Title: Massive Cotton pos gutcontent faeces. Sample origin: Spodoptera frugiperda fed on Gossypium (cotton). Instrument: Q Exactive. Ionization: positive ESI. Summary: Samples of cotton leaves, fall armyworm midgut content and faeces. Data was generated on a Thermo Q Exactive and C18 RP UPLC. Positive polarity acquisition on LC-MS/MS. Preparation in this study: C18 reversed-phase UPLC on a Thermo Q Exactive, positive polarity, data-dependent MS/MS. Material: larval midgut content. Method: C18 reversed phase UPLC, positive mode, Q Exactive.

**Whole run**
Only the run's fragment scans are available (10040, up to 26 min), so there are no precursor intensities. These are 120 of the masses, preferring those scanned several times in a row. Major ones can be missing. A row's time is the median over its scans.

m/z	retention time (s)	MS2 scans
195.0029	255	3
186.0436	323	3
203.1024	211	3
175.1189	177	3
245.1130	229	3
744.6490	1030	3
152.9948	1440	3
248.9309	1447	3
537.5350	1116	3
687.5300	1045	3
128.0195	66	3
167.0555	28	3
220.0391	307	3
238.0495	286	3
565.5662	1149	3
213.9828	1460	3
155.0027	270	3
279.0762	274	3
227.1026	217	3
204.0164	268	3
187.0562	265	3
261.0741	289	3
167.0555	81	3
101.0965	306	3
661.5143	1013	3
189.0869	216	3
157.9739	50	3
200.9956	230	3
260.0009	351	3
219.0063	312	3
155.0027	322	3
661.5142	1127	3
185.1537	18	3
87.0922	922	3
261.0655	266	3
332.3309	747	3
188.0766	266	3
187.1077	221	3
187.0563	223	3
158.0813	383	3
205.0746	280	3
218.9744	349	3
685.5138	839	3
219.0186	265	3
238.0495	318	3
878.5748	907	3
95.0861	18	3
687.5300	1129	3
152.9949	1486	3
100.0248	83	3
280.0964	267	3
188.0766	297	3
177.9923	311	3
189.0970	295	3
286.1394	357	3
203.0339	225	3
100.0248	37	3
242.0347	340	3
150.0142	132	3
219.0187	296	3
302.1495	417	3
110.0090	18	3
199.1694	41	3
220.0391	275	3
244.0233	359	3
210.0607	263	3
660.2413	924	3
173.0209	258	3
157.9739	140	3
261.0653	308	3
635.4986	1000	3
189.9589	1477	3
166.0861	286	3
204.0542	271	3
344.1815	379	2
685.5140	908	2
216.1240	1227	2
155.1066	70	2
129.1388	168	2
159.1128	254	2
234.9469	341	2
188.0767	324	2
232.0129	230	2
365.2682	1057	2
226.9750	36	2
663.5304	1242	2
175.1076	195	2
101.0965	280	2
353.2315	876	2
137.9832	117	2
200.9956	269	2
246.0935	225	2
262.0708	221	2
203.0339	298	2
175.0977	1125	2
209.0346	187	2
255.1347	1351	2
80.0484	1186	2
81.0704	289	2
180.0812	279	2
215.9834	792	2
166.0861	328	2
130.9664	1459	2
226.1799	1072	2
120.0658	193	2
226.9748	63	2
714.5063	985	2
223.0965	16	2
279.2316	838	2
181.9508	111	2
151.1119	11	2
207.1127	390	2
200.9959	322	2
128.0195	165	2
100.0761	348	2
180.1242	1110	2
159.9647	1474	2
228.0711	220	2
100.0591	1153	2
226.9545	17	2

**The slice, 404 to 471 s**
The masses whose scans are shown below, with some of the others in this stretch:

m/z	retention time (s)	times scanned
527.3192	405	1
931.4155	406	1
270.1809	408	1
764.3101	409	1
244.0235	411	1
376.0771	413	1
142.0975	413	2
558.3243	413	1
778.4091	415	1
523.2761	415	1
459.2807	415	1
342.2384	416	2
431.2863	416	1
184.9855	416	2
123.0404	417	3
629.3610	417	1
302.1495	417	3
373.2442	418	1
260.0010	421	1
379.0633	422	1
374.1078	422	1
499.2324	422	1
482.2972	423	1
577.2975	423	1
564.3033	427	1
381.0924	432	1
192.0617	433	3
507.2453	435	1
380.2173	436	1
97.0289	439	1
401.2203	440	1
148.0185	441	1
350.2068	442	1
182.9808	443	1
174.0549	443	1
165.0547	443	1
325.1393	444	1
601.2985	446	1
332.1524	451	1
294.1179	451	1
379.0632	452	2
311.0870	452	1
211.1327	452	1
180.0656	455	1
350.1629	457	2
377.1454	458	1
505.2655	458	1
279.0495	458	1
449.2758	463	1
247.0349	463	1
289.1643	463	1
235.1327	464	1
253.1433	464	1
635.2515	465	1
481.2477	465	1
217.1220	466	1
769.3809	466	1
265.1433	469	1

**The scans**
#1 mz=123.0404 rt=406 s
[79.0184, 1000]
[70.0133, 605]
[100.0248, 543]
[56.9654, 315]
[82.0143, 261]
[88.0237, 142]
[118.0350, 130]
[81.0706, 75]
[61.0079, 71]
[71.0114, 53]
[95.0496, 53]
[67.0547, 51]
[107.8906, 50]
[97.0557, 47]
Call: Likely magnesium adduct ion: MgC4H7N2O+.

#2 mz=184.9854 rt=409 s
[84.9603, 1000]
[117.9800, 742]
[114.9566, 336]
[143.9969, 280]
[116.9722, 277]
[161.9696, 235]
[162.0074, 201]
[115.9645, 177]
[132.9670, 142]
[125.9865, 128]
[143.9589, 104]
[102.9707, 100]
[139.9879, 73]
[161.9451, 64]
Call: Reads as inorganic or metal-containing ion.

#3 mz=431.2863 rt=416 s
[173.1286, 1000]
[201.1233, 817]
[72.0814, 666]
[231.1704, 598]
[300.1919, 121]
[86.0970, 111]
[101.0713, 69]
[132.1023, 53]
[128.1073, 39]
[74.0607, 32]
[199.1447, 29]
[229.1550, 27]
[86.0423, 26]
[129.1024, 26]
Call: C20H39N4O6+; most likely C20H38N4O6 as [M+H]+. No structure assigned.
Peak assignments: 300.1919 C14H26N3O4+ | 231.1704 C11H23N2O3+ | 201.1233 C9H17N2O3+ | 173.1286 C8H17N2O2+ | 132.1023 C6H14NO2+ | 101.0713 C4H9N2O+ | 86.0970 C5H12N+ | 72.0814 C4H10N+
Candidates for C20H38N4O6 [M+H]+, with the chance of each: CC(C)CC(NC(=O)C(NC(=O)C(NC(=O)C(N)C(C)O)C(C)C)C(C)C)C(=O)O (in silico): 0.08 | CCC(C)C(NC(=O)C(NC(=O)C(NC(=O)C(N)C(C)O)C(C)C)C(C)C)C(=O)O (in silico): 0.06 | something else: 0.86

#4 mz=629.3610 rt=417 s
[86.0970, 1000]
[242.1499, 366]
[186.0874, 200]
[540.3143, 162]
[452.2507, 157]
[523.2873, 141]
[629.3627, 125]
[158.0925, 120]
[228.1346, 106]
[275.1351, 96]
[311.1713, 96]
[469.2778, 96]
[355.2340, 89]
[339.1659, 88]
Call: C27H49N8O9+; most likely C27H48N8O9 as [M+H]+. No structure assigned.
Peak assignments: 629.3627 precursor | 540.3143 C24H42N7O7+ loss of C3H7NO2 | 523.2873 C24H39N6O7+ | 469.2778 C21H37N6O6+ | 452.2507 C21H34N5O6+ | 275.1351 C10H19N4O5+ | 242.1499 C11H20N3O3+ | 228.1346 C10H18N3O3+ | 186.0874 C7H12N3O3+ | 158.0925 C6H12N3O2+ | 86.0970 C5H12N+

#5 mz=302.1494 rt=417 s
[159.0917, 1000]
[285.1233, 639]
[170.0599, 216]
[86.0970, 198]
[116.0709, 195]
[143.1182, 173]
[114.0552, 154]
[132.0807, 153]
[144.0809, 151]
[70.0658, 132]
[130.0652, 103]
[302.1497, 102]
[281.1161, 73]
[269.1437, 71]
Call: C16H19N3O3, [M+H]+: trp-pro or an isomer (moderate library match). NC(Cc1c[nH]c2ccccc12)C(=O)N1CCCC1C(=O)O.
Peak assignments: 302.1497 precursor | 285.1233 C16H17N2O3+ loss of NH3 | 170.0599 C11H8NO+ | 159.0917 C10H11N2+ | 144.0809 C10H10N+ | 132.0807 C9H10N+

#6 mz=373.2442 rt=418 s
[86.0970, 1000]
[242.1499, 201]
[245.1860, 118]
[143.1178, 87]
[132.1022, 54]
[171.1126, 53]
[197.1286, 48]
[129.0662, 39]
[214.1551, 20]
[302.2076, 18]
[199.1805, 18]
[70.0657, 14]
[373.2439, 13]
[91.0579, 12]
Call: [M+H]+ of C17H32N4O5; a weak lead is Leu-Gln-Ile, CCC(C)C(NC(=O)C(CCC(N)=O)NC(=O)C(N)CC(C)C)C(=O)O or something close to it.
Peak assignments: 373.2439 precursor | 245.1860 C12H25N2O3+ | 242.1499 C11H20N3O3+ | 197.1286 C10H17N2O2+ | 171.1126 C8H15N2O2+ | 143.1178 C7H15N2O+ | 132.1022 C6H14NO2+ | 86.0970 C5H12N+

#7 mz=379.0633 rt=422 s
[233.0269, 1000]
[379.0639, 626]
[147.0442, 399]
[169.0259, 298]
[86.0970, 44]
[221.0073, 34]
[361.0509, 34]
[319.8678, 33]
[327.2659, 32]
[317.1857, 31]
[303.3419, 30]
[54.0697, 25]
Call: Tentatively Coumaroyl + C6H9O8, O=C(C=Cc1ccc(O)cc1)OC(C(=O)O)C(O)C(O)C(O)C(=O)O (C15H16O10, [M+Na]+).
Peak assignments: 379.0639 precursor | 233.0269 C6H10NaO8+ | 169.0259 C9H6NaO2+ | 147.0442 C9H7O2+
Candidates for C15H16O10 [M+Na]+, with the chance of each: Coumaroyl + C6H9O8, O=C(C=Cc1ccc(O)cc1)OC(C(=O)O)C(O)C(O)C(O)C(=O)O: 0.65 | something else: 0.35

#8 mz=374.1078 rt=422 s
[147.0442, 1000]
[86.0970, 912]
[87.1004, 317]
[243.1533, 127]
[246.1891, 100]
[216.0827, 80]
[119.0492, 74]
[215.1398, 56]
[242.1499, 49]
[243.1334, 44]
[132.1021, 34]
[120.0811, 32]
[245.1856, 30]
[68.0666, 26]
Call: Appears at about the same time as scan 7, and the two masses fit one molecule, C15H16O10, as [M+Na]+ there and [M+NH4]+ here. The ion is then C15H20NO10+.
Peak assignments: 147.0442 C9H7O2+ | 119.0492 C8H7O+

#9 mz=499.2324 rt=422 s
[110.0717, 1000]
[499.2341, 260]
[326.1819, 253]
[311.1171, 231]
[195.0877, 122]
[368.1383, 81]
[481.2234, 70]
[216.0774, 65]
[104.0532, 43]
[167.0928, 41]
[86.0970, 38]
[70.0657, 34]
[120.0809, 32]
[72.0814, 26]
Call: Small ions: 110.0717 C5H8N3+. Commonly read as 110.0717 (histidine immonium), though other structures fit. Ranked ion formulas (unconfirmed): C21H35N6O6S+ 0.11.

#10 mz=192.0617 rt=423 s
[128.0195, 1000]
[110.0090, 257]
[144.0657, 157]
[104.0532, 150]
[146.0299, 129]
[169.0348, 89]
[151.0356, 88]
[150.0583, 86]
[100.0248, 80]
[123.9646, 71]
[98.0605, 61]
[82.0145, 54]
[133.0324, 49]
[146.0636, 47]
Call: Small ions: 144.0657 C6H10NO3+, 98.0605 C5H8NO+.

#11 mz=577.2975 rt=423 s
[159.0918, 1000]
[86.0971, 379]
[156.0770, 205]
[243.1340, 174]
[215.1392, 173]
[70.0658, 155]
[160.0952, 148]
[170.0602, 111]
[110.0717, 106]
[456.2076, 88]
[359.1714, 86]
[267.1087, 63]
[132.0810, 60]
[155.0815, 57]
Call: Small ions: 159.0918 C10H11N2+, 156.0770 C6H10N3O2+, 132.0810 C9H10N+, 110.0717 C5H8N3+, 86.0971 C5H12N+, 70.0658 C4H8N+. Commonly read as 159.0918 (tryptophan immonium), 86.0971 (leucine or isoleucine immonium), 70.0658 (proline immonium), though other structures fit.

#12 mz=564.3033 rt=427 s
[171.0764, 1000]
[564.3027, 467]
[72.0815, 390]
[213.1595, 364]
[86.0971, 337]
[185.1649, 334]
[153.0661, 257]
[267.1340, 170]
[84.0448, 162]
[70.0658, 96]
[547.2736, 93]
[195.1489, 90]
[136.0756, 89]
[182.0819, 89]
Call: Tentative composition C27H42N5O8+.
Peak assignments: 564.3027 precursor | 267.1340 C13H19N2O4+ | 213.1595 C11H21N2O2+ | 195.1489 C11H19N2O+ | 185.1649 C10H21N2O+ | 182.0819 C9H12NO3+ | 171.0764 C7H11N2O3+ | 153.0661 C7H9N2O2+ | 136.0756 C8H10NO+ | 86.0971 C5H12N+ | 84.0448 C4H6NO+ | 72.0815 C4H10N+ | 70.0658 C4H8N+

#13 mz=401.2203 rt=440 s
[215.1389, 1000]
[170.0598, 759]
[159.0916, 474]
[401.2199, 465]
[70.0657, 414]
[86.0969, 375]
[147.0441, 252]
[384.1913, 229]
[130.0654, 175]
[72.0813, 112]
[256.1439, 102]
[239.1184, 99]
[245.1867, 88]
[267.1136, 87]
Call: Likely CC(C)C(NC(=O)C1CCCN1C(=O)C(N)Cc1c[nH]c2ccccc12)C(=O)O or a close isomer (C21H28N4O4, [M+H]+).
Peak assignments: 401.2199 precursor | 384.1913 C21H26N3O4+ loss of NH3 | 267.1136 C16H15N2O2+ | 239.1184 C15H15N2O+ | 215.1389 C10H19N2O3+ | 170.0598 C11H8NO+ | 159.0916 C10H11N2+ | 147.0441 C9H7O2+ | 130.0654 C9H8N+ | 86.0969 C5H12N+ | 72.0813 C4H10N+ | 70.0657 C4H8N+

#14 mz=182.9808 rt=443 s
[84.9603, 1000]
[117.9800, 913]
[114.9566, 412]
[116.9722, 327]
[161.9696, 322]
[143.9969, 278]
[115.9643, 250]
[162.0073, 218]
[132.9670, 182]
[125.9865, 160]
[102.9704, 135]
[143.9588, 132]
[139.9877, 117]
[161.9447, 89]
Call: Reads as inorganic or metal-containing ion.

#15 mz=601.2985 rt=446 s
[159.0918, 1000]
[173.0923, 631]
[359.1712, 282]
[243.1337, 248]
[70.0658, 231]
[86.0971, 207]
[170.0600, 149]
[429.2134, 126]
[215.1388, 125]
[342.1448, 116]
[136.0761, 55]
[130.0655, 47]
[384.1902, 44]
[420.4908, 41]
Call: C29H41N6O8+; most likely C29H40N6O8 as [M+H]+. No structure assigned.
Peak assignments: 429.2134 C22H29N4O5+ | 215.1388 C10H19N2O3+ | 173.0923 C7H13N2O3+ | 170.0600 C11H8NO+ | 159.0918 C10H11N2+ | 136.0761 C8H10NO+ | 130.0655 C9H8N+ | 86.0971 C5H12N+ | 70.0658 C4H8N+
Candidates for C29H40N6O8 [M+H]+, with the chance of each: CCC(C)C(N)C(=O)NC(CCC(=O)O)C(=O)NC(Cc1c[nH]c2ccccc12)C(=O)N1CCCC1C(=O)NCC(=O)O (in silico): 0.08 | CC(C)CC(N)C(=O)NC(CCC(=O)O)C(=O)NC(Cc1c[nH]c2ccccc12)C(=O)N1CCCC1C(=O)NCC(=O)O (in silico): 0.06 | something else: 0.86

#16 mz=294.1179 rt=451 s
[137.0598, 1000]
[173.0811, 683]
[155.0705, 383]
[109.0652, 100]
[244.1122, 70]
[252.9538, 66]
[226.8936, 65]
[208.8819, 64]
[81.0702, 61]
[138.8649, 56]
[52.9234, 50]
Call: C11H20NO8+; most likely C11H16O8 as [M+NH4]+. No structure assigned.
Peak assignments: 173.0811 C8H13O4+ | 155.0705 C8H11O3+ | 137.0598 C8H9O2+ | 109.0652 C7H9O+ | 81.0702 C6H9+

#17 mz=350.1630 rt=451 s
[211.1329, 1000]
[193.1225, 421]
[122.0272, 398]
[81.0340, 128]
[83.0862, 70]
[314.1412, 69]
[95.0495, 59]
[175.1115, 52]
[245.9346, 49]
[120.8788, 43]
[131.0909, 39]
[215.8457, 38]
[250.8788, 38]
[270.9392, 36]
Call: C15H28NO6S+; most likely C15H27NO6S as [M+H]+. No structure assigned.
Peak assignments: 211.1329 C12H19O3+ | 193.1225 C12H17O2+ | 175.1115 C12H15O+ | 122.0272 C3H8NO2S+ | 95.0495 C6H7O+ | 83.0862 C6H11+ | 81.0340 C5H5O+

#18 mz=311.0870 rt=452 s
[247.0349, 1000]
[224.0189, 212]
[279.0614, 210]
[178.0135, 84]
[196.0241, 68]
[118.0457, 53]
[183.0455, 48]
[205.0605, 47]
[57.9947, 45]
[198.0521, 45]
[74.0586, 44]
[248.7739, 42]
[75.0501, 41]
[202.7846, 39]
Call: Precursor loses CH4O to 279.0614. Ranked ion formulas (unconfirmed): C13H15N2O7+ 0.79. If right, neutral C13H14N2O7, [M+H]+. Assuming C13H15N2O7+: peaks explained: 279.0614 C12H11N2O6+, 247.0349 C11H7N2O5+, 224.0189 C9H6NO6+, 205.0605 C10H9N2O3+, 196.0241 C8H6NO5+, 183.0455 C12H7O2+.

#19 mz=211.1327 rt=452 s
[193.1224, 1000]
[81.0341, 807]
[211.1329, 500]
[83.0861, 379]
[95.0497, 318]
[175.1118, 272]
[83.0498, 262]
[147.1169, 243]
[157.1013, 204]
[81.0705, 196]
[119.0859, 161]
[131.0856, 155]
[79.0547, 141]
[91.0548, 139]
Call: The ion is C12H19O3+.
Peak assignments: 211.1329 precursor | 193.1224 C12H17O2+ loss of H2O | 175.1118 C12H15O+ loss of 2 H2O | 157.1013 C12H13+ loss of 3 H2O | 147.1169 C11H15+ loss of CH2O2 + H2O | 131.0856 C10H11+ | 119.0859 C9H11+ loss of C3H8O3 | 95.0497 C6H7O+ | 91.0548 C7H7+ | 83.0861 C6H11+ | 83.0498 C5H7O+ | 81.0705 C6H9+ | 81.0341 C5H5O+ | 79.0547 C6H7+

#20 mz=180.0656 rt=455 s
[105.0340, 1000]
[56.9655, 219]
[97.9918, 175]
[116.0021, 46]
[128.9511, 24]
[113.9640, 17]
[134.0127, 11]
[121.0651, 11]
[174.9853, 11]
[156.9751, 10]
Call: The ion is C9H10NO3+. Likely class: Benzene and substituted derivatives.
Peak assignments: 105.0340 C7H5O+ loss of C2H5NO2

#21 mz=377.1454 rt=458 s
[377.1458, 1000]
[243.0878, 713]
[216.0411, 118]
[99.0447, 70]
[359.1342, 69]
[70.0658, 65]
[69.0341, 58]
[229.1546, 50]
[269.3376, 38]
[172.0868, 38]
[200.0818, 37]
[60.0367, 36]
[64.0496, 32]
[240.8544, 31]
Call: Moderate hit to Riboflavin, Cc1cc2nc3c(=O)[nH]c(=O)nc-3n(CC(O)C(O)C(O)CO)c2cc1C; C17H20N4O6 as [M+H]+. The formula is firmer than the structure.
Peak assignments: 377.1458 precursor | 200.0818 C11H10N3O+ | 172.0868 C10H10N3+ | 99.0447 C5H7O2+ | 69.0341 C4H5O+

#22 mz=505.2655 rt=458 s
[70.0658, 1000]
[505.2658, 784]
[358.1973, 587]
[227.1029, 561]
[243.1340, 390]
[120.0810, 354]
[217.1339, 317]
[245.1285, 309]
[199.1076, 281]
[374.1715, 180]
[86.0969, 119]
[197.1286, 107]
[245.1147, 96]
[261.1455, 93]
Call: C25H37N4O7+; most likely C25H36N4O7 as [M+H]+. No structure assigned.
Peak assignments: 505.2658 precursor | 374.1715 C19H24N3O5+ | 358.1973 C16H28N3O6+ | 261.1455 C11H21N2O5+ | 245.1285 C14H17N2O2+ | 245.1147 C10H17N2O5+ | 243.1340 C11H19N2O4+ | 227.1029 C10H15N2O4+ | 217.1339 C13H17N2O+ | 199.1076 C9H15N2O3+ | 197.1286 C10H17N2O2+ | 120.0810 C8H10N+ | 86.0969 C5H12N+ | 70.0658 C4H8N+

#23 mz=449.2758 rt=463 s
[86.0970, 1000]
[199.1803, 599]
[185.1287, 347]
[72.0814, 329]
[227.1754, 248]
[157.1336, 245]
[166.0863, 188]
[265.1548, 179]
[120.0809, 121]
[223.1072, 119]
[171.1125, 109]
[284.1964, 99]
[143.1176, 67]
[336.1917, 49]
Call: C23H37N4O5+; most likely C23H36N4O5 as [M+H]+. No structure assigned. Likely class: Polypeptides.
Peak assignments: 336.1917 C17H26N3O4+ | 265.1548 C14H21N2O3+ | 227.1754 C12H23N2O2+ | 199.1803 C11H23N2O+ | 185.1287 C9H17N2O2+ | 171.1125 C8H15N2O2+ | 166.0863 C9H12NO2+ | 157.1336 C8H17N2O+ | 143.1176 C7H15N2O+ | 120.0809 C8H10N+ | 86.0970 C5H12N+ | 72.0814 C4H10N+

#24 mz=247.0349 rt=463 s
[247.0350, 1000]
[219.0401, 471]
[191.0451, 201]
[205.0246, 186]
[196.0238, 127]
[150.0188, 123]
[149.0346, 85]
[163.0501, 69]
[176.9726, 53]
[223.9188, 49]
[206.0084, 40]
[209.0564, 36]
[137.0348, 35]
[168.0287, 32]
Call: Reads as metal adduct ion.

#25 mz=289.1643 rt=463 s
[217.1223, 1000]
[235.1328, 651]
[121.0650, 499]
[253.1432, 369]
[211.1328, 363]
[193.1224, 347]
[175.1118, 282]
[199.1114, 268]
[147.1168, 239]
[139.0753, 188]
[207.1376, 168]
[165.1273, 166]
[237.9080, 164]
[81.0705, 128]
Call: C14H25O6+; most likely C14H24O6 as [M+H]+. No structure assigned.
Peak assignments: 253.1432 C14H21O4+ loss of 2 H2O | 235.1328 C14H19O3+ loss of 3 H2O | 217.1223 C14H17O2+ | 211.1328 C12H19O3+ loss of C2H6O3 | 207.1376 C13H19O2+ | 199.1114 C14H15O+ | 193.1224 C12H17O2+ | 175.1118 C12H15O+ | 165.1273 C11H17O+ | 147.1168 C11H15+ | 139.0753 C8H11O2+ | 121.0650 C8H9O+ | 81.0705 C6H9+
Candidates for C14H24O6 [M+H]+, with the chance of each: 3,10-dihydroxy-4,9-dimethyldodec-6-enedioic acid, CC(CC=CCC(C)C(O)CC(=O)O)C(O)CC(=O)O: 0.22 | something else: 0.78

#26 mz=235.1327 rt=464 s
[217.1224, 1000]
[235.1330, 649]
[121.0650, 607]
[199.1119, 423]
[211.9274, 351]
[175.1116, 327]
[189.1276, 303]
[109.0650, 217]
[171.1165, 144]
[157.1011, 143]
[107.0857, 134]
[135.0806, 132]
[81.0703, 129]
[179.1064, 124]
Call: The ion is C14H19O3+.
Peak assignments: 235.1330 precursor | 217.1224 C14H17O2+ loss of H2O | 199.1119 C14H15O+ loss of 2 H2O | 189.1276 C13H17O+ loss of CH2O2 | 179.1064 C11H15O2+ loss of C3H4O | 175.1116 C12H15O+ loss of C2H4O2 | 171.1165 C13H15+ loss of CH2O2 + H2O | 157.1011 C12H13+ loss of C2H6O3 | 135.0806 C9H11O+ | 121.0650 C8H9O+ | 109.0650 C7H9O+ | 107.0857 C8H11+ | 81.0703 C6H9+

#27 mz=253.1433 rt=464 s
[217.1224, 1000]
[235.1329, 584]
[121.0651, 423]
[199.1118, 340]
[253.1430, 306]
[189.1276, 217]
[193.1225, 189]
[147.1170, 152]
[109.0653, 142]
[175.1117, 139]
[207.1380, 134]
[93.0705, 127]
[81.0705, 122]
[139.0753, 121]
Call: Comes out with scan 25, and together they fit one molecule, C14H24O6, as [M+H]+ there and [M+H-2H2O]+ here. The ion is then C14H21O4+.
Peak assignments: 253.1430 precursor | 235.1329 C14H19O3+ loss of H2O | 217.1224 C14H17O2+ loss of 2 H2O | 207.1380 C13H19O2+ loss of CH2O2 | 199.1118 C14H15O+ loss of 3 H2O | 193.1225 C12H17O2+ loss of C2H4O2 | 189.1276 C13H17O+ loss of CH2O2 + H2O | 175.1117 C12H15O+ loss of C2H6O3 | 147.1170 C11H15+ | 139.0753 C8H11O2+ | 121.0651 C8H9O+ | 109.0653 C7H9O+ | 93.0705 C7H9+ | 81.0705 C6H9+

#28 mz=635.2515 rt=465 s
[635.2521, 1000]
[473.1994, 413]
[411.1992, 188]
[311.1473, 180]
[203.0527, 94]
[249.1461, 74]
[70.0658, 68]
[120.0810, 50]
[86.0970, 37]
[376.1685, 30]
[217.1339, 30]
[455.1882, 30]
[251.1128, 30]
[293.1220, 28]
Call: Precursor loses C6H10O5 to 473.1994, C12H20O10 to 311.1473. Small ions: 120.0810 C8H10N+, 86.0970 C5H12N+, 70.0658 C4H8N+. Commonly read as 70.0658 (proline immonium), though other structures fit.

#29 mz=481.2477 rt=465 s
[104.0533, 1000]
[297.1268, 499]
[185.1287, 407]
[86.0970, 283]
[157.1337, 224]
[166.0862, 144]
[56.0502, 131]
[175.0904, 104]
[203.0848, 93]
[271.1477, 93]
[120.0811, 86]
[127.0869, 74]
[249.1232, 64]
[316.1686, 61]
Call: C23H37N4O5S+; most likely C23H36N4O5S as [M+H]+. No structure assigned.
Peak assignments: 297.1268 C14H21N2O3S+ | 271.1477 C13H23N2O2S+ | 249.1232 C13H17N2O3+ | 203.0848 C8H15N2O2S+ | 185.1287 C9H17N2O2+ | 175.0904 C7H15N2OS+ | 166.0862 C9H12NO2+ | 157.1337 C8H17N2O+ | 127.0869 C6H11N2O+ | 120.0811 C8H10N+ | 104.0533 C4H10NS+ | 86.0970 C5H12N+ | 56.0502 C3H6N+
Candidates for C23H36N4O5S [M+H]+, with the chance of each: CSCCC(NC(=O)C(C)NC(=O)C(N)CC(C)C)C(=O)NC(Cc1ccccc1)C(=O)O (in silico): 0.09 | CCC(C)C(N)C(=O)NC(C)C(=O)NC(CCSC)C(=O)NC(Cc1ccccc1)C(=O)O (in silico): 0.03 | something else: 0.88

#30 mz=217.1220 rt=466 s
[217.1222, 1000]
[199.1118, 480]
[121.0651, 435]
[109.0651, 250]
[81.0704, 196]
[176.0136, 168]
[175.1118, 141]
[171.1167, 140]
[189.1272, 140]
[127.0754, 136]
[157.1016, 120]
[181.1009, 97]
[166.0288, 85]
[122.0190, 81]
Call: The ion is C14H17O2+.
Peak assignments: 217.1222 precursor | 199.1118 C14H15O+ loss of H2O | 189.1272 C13H17O+ loss of CO | 181.1009 C14H13+ loss of 2 H2O | 175.1118 C12H15O+ loss of C2H2O | 171.1167 C13H15+ loss of CH2O2 | 157.1016 C12H13+ loss of C2H4O2 | 127.0754 C7H11O2+ loss of C7H6 | 121.0651 C8H9O+ loss of C6H8O | 109.0651 C7H9O+ | 81.0704 C6H9+

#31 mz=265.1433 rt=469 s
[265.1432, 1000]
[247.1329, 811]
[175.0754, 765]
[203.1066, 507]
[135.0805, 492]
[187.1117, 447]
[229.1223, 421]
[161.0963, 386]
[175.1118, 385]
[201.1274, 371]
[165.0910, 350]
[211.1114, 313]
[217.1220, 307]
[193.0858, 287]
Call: The ion is C15H21O4+.
Peak assignments: 265.1432 precursor | 247.1329 C15H19O3+ loss of H2O | 229.1223 C15H17O2+ loss of 2 H2O | 217.1220 C14H17O2+ loss of CH4O2 | 211.1114 C15H15O+ loss of 3 H2O | 203.1066 C13H15O2+ loss of C2H6O2 | 201.1274 C14H17O+ loss of CH2O2 + H2O | 193.0858 C11H13O3+ loss of C4H8O | 187.1117 C13H15O+ loss of C2H6O3 | 175.1118 C12H15O+ loss of C3H6O3 | 175.0754 C11H11O2+ loss of C4H10O2 | 165.0910 C10H13O2+ | 161.0963 C11H13O+ | 135.0805 C9H11O+

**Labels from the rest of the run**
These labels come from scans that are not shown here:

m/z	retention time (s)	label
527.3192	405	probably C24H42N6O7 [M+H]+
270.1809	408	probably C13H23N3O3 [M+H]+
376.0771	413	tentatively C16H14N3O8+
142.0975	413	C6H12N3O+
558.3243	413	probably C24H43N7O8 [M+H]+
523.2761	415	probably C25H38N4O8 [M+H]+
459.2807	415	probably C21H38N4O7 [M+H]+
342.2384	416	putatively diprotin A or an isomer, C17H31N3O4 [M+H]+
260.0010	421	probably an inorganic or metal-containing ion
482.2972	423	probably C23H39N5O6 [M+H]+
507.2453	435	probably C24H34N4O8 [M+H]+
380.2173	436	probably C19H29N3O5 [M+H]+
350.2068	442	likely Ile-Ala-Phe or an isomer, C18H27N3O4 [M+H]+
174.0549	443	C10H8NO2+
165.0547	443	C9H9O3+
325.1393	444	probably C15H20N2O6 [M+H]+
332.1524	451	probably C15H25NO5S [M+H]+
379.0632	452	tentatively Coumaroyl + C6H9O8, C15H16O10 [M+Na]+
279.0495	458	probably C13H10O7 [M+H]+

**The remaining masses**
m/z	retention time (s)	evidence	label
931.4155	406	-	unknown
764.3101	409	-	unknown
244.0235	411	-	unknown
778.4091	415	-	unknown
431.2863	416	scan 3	probably C20H38N4O6 [M+H]+
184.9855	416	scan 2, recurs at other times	probably an inorganic or metal-containing ion (perhaps background, or a peak's tail)
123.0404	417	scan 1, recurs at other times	probably a magnesium adduct ion (perhaps background, or a peak's tail)
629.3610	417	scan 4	probably C27H48N8O9 [M+H]+
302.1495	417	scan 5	tentatively trp-pro or an isomer, C16H19N3O3 [M+H]+
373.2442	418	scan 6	tentatively Leu-Gln-Ile or an isomer, C17H32N4O5 [M+H]+
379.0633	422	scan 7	tentatively Coumaroyl + C6H9O8, C15H16O10 [M+Na]+
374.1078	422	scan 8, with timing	probably [M+NH4]+ of the molecule that gives 379.0633 (tentatively Coumaroyl + C6H9O8)
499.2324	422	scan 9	unknown
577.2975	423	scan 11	unknown
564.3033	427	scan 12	tentatively C27H42N5O8+
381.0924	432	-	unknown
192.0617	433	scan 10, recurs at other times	unknown (perhaps background, or a peak's tail)
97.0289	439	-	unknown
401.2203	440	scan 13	likely CC(C)C(NC(=O)C1CCCN1C(=O)C(N)Cc1c[nH]c2ccccc12)C(=O)O or an isomer, C21H28N4O4 [M+H]+
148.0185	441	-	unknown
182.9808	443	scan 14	probably an inorganic or metal-containing ion
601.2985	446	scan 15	probably C29H40N6O8 [M+H]+
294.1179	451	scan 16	probably C11H16O8 [M+NH4]+
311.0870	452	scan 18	unknown
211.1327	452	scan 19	C12H19O3+
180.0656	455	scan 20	C9H10NO3+
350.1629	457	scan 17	probably C15H27NO6S [M+H]+
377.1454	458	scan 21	tentatively Riboflavin or an isomer, C17H20N4O6 [M+H]+
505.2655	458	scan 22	probably C25H36N4O7 [M+H]+
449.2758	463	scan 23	probably C23H36N4O5 [M+H]+
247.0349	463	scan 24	probably a metal adduct ion
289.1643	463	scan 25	probably C14H24O6 [M+H]+
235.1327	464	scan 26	C14H19O3+
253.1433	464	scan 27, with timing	probably [M+H-2H2O]+ of the molecule that gives 289.1643 (C14H24O6)
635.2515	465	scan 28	unknown
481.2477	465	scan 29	probably C23H36N4O5S [M+H]+
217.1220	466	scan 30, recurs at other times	C14H17O2+ (perhaps background, or a peak's tail)
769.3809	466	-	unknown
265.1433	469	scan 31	C15H21O4+

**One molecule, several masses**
- At 422 s, 2 masses probably come from one molecule, tentatively Coumaroyl + C6H9O8 (C15H16O10): 379.0633 [M+Na]+ and 374.1078 [M+NH4]+.
- At 463 s, 2 masses probably come from one molecule, C14H24O6: 289.1643 [M+H]+ and 253.1433 [M+H-2H2O]+.